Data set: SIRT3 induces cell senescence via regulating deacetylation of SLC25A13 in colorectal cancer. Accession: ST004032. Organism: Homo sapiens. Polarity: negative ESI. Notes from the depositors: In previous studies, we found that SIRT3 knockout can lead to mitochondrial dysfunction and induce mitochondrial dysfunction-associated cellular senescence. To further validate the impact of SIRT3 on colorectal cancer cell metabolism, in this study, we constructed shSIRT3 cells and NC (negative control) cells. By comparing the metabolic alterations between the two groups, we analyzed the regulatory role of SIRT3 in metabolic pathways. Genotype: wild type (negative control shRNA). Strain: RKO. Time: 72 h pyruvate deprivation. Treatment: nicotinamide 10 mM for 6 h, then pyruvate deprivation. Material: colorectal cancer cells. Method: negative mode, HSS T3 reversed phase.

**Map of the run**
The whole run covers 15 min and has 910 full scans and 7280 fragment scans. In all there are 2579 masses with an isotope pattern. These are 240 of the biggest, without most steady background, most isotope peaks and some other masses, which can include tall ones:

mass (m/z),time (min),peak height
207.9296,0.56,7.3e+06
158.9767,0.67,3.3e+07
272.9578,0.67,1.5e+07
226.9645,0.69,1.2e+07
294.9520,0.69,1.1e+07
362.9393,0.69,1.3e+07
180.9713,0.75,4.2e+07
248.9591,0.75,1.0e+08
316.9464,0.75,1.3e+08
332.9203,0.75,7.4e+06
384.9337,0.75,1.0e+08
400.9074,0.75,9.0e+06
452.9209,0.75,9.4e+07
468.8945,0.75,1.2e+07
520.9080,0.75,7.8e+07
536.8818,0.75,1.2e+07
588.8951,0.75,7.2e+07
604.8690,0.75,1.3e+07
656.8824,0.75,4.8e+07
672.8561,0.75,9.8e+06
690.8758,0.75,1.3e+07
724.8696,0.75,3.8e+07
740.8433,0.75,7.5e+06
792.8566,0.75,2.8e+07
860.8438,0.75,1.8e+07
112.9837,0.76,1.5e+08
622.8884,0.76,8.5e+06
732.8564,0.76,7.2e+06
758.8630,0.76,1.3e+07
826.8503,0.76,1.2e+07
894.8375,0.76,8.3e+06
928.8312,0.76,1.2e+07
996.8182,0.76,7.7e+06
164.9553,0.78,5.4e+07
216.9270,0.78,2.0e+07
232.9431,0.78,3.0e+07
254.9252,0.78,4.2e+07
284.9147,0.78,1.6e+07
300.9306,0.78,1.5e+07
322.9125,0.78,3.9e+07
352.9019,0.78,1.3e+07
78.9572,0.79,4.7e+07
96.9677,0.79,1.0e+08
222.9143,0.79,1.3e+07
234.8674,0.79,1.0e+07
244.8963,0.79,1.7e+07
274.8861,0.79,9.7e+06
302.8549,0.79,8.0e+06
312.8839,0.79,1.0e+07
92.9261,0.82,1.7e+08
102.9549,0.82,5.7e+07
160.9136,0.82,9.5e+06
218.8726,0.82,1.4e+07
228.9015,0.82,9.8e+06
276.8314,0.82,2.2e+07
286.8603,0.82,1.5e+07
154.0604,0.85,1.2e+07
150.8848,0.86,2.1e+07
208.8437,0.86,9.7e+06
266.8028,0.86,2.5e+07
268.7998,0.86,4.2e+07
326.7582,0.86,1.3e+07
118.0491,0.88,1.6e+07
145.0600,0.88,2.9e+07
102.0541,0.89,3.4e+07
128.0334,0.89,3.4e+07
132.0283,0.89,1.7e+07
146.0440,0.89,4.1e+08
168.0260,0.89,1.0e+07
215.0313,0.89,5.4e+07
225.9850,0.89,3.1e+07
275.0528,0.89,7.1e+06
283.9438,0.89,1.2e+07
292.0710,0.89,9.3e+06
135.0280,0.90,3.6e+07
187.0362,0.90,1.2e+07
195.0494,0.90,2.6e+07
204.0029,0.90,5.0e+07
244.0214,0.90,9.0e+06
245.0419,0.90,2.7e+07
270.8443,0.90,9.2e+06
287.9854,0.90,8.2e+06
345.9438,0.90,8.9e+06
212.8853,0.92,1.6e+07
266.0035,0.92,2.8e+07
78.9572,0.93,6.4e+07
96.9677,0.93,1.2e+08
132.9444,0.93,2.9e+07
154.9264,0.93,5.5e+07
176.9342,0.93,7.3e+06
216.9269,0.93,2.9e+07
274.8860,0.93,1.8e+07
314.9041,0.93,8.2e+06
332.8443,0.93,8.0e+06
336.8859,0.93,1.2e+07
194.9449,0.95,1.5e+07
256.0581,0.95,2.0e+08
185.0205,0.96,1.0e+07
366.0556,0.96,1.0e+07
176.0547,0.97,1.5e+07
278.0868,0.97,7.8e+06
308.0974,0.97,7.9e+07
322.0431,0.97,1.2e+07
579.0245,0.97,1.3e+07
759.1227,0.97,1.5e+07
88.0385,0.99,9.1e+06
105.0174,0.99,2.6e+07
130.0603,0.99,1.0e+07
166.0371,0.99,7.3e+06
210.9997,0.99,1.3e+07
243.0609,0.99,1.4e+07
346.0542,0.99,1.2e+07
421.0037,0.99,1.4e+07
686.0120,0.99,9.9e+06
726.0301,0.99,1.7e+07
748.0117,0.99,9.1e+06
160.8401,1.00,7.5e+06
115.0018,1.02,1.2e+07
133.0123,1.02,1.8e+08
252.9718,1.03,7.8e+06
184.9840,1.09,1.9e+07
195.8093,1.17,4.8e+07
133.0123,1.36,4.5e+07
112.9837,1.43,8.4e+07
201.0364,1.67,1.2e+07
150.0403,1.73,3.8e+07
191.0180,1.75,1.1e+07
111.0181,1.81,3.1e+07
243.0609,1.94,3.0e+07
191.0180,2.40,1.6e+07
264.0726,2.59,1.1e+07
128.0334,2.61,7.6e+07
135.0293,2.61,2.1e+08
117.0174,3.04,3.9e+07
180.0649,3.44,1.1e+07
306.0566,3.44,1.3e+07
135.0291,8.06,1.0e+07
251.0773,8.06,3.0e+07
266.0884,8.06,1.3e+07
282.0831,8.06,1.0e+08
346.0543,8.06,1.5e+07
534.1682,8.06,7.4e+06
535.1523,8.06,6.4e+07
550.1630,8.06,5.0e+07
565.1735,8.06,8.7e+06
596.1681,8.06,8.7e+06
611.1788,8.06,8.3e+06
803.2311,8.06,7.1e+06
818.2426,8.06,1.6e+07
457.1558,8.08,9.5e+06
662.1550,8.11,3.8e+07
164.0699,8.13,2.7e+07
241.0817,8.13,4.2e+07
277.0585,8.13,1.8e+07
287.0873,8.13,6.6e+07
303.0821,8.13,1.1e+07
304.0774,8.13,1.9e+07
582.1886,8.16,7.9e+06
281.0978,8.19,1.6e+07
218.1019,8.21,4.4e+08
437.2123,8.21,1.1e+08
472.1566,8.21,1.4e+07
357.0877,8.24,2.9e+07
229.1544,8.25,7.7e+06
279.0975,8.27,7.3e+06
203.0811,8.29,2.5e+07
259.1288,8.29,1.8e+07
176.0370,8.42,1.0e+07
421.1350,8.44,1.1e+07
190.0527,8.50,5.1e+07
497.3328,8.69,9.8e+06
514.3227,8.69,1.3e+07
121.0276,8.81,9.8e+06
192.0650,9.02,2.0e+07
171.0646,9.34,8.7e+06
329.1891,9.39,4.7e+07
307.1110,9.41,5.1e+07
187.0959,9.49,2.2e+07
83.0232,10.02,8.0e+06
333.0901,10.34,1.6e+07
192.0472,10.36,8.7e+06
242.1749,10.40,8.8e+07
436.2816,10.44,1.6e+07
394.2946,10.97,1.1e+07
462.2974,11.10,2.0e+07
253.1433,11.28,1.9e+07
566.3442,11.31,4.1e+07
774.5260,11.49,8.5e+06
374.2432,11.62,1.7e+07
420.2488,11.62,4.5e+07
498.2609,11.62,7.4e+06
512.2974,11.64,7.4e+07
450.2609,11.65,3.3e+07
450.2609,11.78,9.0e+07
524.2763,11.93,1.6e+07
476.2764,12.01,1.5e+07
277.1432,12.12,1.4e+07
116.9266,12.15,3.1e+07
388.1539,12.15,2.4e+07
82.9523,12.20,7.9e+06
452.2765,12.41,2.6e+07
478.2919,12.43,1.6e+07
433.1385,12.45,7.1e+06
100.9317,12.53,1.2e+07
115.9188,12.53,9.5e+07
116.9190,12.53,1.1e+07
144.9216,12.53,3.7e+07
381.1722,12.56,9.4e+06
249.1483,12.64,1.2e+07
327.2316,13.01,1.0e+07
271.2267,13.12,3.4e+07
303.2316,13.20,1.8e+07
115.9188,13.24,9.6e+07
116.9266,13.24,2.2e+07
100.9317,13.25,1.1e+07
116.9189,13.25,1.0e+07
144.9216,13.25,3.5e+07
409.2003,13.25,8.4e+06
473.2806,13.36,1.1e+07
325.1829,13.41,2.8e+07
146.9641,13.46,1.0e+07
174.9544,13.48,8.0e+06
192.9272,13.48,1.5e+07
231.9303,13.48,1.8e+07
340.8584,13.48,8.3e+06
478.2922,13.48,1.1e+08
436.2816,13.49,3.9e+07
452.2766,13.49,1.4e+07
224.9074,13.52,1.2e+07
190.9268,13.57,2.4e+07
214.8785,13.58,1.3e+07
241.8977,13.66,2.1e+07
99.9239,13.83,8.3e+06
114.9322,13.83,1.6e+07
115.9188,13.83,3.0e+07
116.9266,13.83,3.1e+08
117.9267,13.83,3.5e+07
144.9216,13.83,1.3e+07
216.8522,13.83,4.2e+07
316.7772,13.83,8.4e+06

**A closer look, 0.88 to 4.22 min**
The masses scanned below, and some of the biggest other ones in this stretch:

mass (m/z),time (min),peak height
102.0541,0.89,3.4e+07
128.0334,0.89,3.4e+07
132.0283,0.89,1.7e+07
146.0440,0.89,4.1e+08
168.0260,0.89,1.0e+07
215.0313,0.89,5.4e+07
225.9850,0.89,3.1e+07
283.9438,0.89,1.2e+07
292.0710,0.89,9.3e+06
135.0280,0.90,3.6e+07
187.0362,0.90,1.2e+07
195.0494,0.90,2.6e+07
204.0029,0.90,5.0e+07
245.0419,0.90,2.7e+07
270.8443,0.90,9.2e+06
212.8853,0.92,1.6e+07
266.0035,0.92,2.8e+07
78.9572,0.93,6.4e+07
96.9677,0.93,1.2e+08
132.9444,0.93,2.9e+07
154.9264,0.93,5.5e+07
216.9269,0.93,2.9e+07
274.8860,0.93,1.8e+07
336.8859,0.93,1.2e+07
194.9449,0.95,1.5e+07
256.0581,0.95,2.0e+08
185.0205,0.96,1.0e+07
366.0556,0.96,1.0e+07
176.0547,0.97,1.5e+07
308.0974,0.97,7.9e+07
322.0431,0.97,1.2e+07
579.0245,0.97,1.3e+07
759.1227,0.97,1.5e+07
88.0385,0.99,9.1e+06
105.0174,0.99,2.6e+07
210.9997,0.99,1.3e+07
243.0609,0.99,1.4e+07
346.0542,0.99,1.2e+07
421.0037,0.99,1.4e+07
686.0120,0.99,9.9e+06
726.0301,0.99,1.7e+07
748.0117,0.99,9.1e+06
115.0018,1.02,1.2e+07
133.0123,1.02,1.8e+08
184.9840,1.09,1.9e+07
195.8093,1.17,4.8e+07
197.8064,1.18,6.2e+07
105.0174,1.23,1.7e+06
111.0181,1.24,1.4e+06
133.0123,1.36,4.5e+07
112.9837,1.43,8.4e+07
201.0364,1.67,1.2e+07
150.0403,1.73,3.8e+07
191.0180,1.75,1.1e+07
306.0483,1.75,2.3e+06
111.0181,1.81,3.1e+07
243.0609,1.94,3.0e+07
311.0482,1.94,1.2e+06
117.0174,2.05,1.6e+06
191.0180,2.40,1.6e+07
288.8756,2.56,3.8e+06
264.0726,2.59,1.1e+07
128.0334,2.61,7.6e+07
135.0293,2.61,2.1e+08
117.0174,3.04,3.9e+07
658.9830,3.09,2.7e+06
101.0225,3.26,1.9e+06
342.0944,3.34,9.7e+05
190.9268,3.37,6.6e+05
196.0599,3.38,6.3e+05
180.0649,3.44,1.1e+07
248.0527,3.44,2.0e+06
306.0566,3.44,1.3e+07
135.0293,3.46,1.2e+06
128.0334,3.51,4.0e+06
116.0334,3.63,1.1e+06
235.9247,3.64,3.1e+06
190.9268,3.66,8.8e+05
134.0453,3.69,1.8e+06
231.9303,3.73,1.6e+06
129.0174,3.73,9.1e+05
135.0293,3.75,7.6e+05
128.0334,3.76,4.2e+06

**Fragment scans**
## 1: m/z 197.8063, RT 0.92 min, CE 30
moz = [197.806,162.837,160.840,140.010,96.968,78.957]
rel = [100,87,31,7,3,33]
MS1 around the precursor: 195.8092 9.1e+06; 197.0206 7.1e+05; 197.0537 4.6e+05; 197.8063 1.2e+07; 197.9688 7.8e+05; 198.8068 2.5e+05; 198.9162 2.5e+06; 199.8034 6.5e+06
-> Likely inorganic or metal-containing ion. A better scan would help confirm this.

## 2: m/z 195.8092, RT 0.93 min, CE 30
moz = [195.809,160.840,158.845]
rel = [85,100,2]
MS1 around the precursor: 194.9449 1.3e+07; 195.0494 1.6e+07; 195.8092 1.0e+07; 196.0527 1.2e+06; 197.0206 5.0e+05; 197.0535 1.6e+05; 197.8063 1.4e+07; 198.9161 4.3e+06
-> Likely inorganic or metal-containing ion. The spectrum may be mixed.

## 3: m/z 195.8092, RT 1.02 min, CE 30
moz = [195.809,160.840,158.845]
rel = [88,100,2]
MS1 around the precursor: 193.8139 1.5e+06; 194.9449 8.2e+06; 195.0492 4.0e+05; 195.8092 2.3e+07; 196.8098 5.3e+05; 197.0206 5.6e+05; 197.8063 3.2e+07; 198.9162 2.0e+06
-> Likely inorganic or metal-containing ion.

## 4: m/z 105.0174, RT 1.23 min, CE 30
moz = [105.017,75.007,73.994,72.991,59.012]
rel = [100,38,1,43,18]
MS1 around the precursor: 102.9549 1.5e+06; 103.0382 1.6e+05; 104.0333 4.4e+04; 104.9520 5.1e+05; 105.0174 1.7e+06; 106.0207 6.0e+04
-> Losses from the precursor: CH2O to 75.007, CH4O to 72.991, CH2O2 to 59.012.

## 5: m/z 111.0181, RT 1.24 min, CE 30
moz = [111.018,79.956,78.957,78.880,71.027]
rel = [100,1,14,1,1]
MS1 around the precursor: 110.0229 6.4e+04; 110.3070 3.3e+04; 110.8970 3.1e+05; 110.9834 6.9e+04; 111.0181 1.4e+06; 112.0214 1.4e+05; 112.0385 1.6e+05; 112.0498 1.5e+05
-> Likely inorganic or metal-containing ion.

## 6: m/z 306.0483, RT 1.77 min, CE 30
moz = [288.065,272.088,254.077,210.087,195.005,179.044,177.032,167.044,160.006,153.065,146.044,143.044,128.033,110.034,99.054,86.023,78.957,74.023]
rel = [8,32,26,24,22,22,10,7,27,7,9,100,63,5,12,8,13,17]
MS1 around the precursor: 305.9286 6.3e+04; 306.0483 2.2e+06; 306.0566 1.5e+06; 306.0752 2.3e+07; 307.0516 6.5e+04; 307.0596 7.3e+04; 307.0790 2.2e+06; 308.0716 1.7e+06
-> Best ion formula, uncertain: C9H13N3O7P-. The call may need more than this one scan. The spectrum may be mixed.

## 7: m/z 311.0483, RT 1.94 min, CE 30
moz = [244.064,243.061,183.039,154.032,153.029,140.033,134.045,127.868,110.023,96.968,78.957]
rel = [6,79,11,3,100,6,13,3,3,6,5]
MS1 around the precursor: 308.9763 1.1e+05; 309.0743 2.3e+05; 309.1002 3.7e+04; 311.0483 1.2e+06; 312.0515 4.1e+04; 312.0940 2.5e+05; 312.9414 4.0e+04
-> [M-H+HCOONa]- of C9H12N2O6, probably Pseudouridine, O=c1[nH]cc(C2OC(CO)C(O)C2O)c(=O)[nH]1. Likely class: Nucleoside and nucleotide analogues. This ion alone may not settle the call.
Peak assignments:
- 134.045 C4H8NO4-
- 140.033 C4H7NNaO3-
- 153.029 C6H5N2O3-
- 183.039 C7H7N2O4-
- 243.061 C9H11N2O6-

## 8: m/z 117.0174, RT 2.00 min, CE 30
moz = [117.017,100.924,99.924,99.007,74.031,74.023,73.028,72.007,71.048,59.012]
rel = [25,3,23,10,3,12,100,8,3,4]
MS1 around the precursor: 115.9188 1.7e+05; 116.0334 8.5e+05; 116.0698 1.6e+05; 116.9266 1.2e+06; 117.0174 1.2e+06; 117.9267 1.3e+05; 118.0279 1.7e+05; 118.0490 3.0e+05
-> Losses from the precursor: CO2 to 73.028. The spectrum may be mixed.

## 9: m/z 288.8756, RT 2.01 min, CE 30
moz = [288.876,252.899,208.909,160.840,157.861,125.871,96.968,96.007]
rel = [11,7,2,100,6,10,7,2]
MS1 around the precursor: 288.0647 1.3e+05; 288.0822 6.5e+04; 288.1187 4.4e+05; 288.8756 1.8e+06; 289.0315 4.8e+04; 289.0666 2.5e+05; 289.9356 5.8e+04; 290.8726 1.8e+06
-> Likely inorganic or metal-containing ion.

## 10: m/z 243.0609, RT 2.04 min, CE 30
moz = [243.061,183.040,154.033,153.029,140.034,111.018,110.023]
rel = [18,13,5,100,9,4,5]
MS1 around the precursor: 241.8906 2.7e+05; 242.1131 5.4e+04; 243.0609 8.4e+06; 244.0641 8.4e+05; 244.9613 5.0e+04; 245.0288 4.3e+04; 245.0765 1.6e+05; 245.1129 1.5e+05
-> Elutes with scan 7, and together they fit one molecule, C9H12N2O6, as [M-H+HCOONa]- there and [M-H]- here. [M-H]- of Pseudouridine (C9H12N2O6); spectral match. c1(C2OC(CO)C(O)C2O)c[nH]c(=O)[nH]c1=O No standard was run, so an isomer is possible. Belongs to Nucleosides, nucleotides, and analogues / Nucleoside and nucleotide analogues.
Peak assignments:
- 140.034 C6H6NO3-
- 153.029 C6H5N2O3-
- 183.040 C7H7N2O4-
- 243.061 C9H11N2O6- precursor

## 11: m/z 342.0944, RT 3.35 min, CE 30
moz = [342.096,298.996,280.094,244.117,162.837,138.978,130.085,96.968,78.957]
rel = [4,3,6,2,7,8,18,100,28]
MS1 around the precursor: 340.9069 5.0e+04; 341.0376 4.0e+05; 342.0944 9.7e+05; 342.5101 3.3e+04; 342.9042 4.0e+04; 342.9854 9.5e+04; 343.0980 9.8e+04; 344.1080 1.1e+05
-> C11H21NO9P-; most likely C11H22NO9P as [M-H]-. No structure assigned. Some main peaks are unassigned, so the spectrum may be mixed.

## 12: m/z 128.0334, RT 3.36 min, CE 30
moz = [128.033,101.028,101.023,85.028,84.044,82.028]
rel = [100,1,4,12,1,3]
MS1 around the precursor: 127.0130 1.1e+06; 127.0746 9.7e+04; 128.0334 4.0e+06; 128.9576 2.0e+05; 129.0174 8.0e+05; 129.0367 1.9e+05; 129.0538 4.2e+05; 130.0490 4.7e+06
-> Losses from the precursor: HCN to 101.023, HNCO to 85.028, CH2O2 to 82.028.

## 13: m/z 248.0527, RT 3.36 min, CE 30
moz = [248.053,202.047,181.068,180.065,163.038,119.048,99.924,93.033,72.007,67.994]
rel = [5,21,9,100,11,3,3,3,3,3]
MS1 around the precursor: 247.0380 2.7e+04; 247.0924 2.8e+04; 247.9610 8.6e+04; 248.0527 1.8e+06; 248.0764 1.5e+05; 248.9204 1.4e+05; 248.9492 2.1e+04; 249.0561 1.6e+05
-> Best ion formula, uncertain: C10H11NNaO5-. This ion alone may not settle the call.
Peak assignments:
- 163.038 C9H7O3-
- 180.065 C9H10NO3-
- 202.047 C9H9NNaO3-
- 248.053 C10H11NNaO5- precursor

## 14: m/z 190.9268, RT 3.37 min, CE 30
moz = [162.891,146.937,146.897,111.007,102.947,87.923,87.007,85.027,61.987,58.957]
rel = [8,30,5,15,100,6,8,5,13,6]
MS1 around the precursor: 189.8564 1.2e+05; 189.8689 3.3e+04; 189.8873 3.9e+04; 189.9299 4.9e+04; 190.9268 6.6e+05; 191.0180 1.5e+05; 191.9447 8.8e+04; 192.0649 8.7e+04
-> Likely inorganic or metal-containing ion.

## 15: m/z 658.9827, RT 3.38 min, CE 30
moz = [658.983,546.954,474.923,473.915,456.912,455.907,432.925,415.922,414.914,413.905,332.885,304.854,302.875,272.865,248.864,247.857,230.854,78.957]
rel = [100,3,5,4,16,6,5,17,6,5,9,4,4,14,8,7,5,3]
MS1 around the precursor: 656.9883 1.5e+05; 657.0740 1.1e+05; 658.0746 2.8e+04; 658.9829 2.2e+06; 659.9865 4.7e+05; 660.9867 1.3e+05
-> Likely inorganic or metal-containing ion.

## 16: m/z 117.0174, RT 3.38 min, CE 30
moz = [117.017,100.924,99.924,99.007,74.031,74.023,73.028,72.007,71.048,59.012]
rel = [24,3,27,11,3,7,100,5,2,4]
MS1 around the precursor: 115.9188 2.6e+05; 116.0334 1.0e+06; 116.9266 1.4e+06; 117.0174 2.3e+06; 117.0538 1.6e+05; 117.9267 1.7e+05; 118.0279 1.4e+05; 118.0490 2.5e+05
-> Losses from the precursor: H2O to 99.007, CO2 to 73.028.

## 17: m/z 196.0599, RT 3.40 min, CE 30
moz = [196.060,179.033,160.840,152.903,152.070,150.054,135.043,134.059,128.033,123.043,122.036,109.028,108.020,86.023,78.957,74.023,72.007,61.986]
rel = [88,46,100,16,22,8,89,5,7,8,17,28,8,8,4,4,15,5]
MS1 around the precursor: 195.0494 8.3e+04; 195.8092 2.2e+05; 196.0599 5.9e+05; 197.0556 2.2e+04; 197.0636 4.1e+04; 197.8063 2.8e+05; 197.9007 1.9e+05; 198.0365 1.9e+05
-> Losses from the precursor: NH3 to 179.033, CO2 to 152.070.

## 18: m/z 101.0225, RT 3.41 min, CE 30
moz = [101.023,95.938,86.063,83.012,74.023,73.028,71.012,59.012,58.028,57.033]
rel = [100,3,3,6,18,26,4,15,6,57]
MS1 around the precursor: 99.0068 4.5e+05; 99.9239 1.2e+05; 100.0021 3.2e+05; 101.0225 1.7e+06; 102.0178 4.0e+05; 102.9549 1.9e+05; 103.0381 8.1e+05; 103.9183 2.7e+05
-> Losses from the precursor: H2O to 83.012, CO to 73.028, C2H2O to 59.012, CO2 to 57.033.

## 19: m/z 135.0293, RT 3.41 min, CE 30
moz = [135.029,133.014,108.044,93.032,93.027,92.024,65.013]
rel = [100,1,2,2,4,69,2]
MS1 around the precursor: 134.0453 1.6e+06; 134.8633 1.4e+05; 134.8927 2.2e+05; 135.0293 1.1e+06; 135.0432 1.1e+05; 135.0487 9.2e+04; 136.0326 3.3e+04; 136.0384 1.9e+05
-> Best ion formula, uncertain: C4H7O5-. This ion alone may not settle the call.

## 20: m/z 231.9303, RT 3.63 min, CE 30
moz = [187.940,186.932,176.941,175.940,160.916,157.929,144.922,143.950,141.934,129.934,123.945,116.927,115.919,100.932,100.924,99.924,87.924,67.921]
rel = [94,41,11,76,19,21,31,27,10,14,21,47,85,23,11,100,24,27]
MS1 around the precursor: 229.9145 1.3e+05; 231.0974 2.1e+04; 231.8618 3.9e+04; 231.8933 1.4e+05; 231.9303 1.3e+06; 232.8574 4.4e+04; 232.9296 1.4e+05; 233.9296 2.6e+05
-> Likely inorganic or metal-containing ion.

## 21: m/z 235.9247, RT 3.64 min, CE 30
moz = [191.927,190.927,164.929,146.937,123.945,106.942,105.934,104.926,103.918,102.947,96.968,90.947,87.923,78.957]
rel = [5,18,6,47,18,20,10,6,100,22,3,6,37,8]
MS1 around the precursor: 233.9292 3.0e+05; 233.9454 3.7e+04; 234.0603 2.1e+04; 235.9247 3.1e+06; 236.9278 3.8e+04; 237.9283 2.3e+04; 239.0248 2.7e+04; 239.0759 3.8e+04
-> Likely inorganic or metal-containing ion.

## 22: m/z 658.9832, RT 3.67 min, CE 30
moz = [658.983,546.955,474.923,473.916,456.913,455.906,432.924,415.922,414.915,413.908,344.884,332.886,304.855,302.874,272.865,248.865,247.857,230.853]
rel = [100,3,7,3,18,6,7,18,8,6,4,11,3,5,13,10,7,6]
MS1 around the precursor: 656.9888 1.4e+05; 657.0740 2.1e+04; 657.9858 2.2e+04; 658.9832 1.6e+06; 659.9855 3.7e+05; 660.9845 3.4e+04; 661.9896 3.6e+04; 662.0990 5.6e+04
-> Likely inorganic or metal-containing ion.

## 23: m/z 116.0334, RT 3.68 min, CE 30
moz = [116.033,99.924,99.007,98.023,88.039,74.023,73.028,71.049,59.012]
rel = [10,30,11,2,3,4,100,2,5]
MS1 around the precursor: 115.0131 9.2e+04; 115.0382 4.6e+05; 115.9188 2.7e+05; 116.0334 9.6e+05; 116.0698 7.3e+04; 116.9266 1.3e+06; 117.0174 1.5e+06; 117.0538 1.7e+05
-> Losses from the precursor: NH3 to 99.007, HNCO to 73.028.

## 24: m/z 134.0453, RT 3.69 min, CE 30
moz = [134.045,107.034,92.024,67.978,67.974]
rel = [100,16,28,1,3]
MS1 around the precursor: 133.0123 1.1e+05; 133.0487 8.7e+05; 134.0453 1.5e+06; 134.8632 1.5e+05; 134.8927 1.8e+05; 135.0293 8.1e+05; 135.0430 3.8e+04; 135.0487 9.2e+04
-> Best ion formula, uncertain: C4H8NO4-.

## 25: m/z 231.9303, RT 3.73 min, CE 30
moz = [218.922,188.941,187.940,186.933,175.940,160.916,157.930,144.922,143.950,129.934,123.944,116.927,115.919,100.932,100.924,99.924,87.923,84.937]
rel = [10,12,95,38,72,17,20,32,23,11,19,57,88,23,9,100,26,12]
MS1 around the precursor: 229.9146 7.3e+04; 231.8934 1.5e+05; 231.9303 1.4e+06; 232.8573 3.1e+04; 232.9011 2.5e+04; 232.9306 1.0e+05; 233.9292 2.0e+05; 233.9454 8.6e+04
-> Likely inorganic or metal-containing ion.

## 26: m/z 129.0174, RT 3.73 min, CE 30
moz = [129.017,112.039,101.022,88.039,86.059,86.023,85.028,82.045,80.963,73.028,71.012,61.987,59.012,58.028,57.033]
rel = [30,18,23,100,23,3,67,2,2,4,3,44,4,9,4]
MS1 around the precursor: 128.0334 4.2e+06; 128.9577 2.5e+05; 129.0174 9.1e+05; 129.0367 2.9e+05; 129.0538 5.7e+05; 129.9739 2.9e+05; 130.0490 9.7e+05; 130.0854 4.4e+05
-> Losses from the precursor: CO2 to 85.028. The spectrum may be mixed.

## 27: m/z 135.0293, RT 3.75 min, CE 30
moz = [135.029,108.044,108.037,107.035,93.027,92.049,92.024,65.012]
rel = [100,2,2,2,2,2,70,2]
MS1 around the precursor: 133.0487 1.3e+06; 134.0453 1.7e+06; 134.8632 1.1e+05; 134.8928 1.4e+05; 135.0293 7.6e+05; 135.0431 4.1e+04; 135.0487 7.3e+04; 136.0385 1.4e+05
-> Best ion formula, uncertain: C4H7O5-. A better scan would help confirm this.

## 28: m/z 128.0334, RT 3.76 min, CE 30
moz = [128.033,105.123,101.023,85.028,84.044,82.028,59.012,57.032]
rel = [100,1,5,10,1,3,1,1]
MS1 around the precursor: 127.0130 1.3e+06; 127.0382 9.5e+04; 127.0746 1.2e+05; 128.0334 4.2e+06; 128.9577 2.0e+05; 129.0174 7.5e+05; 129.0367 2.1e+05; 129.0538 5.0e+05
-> Losses from the precursor: HCN to 101.023, HNCO to 85.028, CH2O2 to 82.028.

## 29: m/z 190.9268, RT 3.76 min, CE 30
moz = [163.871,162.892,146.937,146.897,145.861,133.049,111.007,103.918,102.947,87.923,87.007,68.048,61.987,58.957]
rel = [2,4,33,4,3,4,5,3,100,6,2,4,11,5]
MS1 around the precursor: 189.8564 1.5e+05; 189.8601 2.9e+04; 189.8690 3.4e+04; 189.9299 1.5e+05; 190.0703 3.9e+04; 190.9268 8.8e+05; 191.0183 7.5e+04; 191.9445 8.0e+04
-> Likely inorganic or metal-containing ion.

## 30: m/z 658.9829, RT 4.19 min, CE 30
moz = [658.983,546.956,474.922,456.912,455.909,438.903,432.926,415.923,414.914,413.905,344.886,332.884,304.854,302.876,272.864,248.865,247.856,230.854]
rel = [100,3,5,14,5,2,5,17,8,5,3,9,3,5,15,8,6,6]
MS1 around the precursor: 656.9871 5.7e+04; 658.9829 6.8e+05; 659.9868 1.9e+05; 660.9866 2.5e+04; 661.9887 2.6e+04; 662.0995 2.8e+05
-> Likely inorganic or metal-containing ion.

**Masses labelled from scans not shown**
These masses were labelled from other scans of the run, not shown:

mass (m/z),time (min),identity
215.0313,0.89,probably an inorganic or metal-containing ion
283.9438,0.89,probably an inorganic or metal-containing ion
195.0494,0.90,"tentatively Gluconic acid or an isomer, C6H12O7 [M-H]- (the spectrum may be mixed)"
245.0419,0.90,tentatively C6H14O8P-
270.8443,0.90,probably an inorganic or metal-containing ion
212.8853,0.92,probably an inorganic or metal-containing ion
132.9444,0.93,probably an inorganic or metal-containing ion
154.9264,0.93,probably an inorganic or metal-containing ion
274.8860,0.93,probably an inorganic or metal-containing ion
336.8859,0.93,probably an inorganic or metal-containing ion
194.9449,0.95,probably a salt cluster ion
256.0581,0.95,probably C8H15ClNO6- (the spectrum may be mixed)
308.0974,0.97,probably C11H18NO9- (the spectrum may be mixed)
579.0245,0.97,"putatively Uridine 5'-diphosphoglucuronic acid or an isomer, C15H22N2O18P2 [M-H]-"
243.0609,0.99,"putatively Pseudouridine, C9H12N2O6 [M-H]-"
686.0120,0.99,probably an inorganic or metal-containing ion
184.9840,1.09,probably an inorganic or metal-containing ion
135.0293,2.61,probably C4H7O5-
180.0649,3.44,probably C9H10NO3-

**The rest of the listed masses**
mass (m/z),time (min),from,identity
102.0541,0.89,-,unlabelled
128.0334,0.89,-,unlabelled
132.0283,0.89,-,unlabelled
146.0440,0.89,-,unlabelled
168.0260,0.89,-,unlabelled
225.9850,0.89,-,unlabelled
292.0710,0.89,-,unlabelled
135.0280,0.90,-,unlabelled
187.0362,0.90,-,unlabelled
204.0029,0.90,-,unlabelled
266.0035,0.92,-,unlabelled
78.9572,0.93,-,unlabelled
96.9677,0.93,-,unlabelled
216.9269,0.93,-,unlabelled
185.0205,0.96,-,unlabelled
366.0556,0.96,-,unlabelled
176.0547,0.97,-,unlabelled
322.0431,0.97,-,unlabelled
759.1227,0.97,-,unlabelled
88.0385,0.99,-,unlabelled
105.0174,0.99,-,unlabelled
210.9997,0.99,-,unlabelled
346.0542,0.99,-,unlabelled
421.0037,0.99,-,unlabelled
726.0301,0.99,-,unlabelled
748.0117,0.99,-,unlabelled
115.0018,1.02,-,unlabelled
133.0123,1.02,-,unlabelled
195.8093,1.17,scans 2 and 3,probably an inorganic or metal-containing ion
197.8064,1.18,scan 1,probably an inorganic or metal-containing ion
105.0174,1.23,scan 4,unlabelled
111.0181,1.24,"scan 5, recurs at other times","probably an inorganic or metal-containing ion (perhaps background, or a peak's tail)"
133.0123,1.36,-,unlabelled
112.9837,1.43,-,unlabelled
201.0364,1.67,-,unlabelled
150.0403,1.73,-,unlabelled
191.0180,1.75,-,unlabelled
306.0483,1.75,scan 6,tentatively C9H13N3O7P- (the spectrum may be mixed)
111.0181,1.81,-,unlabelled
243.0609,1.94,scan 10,"putatively Pseudouridine, C9H12N2O6 [M-H]-"
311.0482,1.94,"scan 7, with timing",probably [M-H+HCOONa]- of the molecule that gives 243.0609 (putatively Pseudouridine)
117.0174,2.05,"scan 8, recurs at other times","unlabelled (perhaps background, or a peak's tail)"
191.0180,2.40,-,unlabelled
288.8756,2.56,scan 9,probably an inorganic or metal-containing ion
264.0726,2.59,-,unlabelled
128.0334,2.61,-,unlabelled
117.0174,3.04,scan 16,unlabelled
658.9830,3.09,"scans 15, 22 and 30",probably an inorganic or metal-containing ion
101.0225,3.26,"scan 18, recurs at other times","unlabelled (perhaps background, or a peak's tail)"
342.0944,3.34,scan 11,probably C11H22NO9P [M-H]- (the spectrum may be mixed)
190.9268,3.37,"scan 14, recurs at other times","probably an inorganic or metal-containing ion (perhaps background, or a peak's tail)"
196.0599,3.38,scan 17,unlabelled
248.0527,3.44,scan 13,tentatively C10H11NNaO5-
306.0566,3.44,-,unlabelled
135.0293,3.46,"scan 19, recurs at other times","tentatively C4H7O5- (perhaps background, or a peak's tail)"
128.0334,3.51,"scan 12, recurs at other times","unlabelled (perhaps background, or a peak's tail)"
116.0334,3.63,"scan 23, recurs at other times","unlabelled (perhaps background, or a peak's tail)"
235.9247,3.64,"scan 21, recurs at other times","probably an inorganic or metal-containing ion (perhaps background, or a peak's tail)"
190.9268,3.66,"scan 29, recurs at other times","probably an inorganic or metal-containing ion (perhaps background, or a peak's tail)"
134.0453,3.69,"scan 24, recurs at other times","tentatively C4H8NO4- (perhaps background, or a peak's tail)"
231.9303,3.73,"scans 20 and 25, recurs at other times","probably an inorganic or metal-containing ion (perhaps background, or a peak's tail)"
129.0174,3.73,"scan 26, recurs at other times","unlabelled (perhaps background, or a peak's tail)"
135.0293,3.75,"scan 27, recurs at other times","tentatively C4H7O5- (perhaps background, or a peak's tail)"
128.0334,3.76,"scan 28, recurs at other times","unlabelled (perhaps background, or a peak's tail)"

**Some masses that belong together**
- At 1.94 min, 2 masses probably come from one molecule, putatively Pseudouridine (C9H12N2O6): 243.0609 [M-H]- and 311.0482 [M-H+HCOONa]-.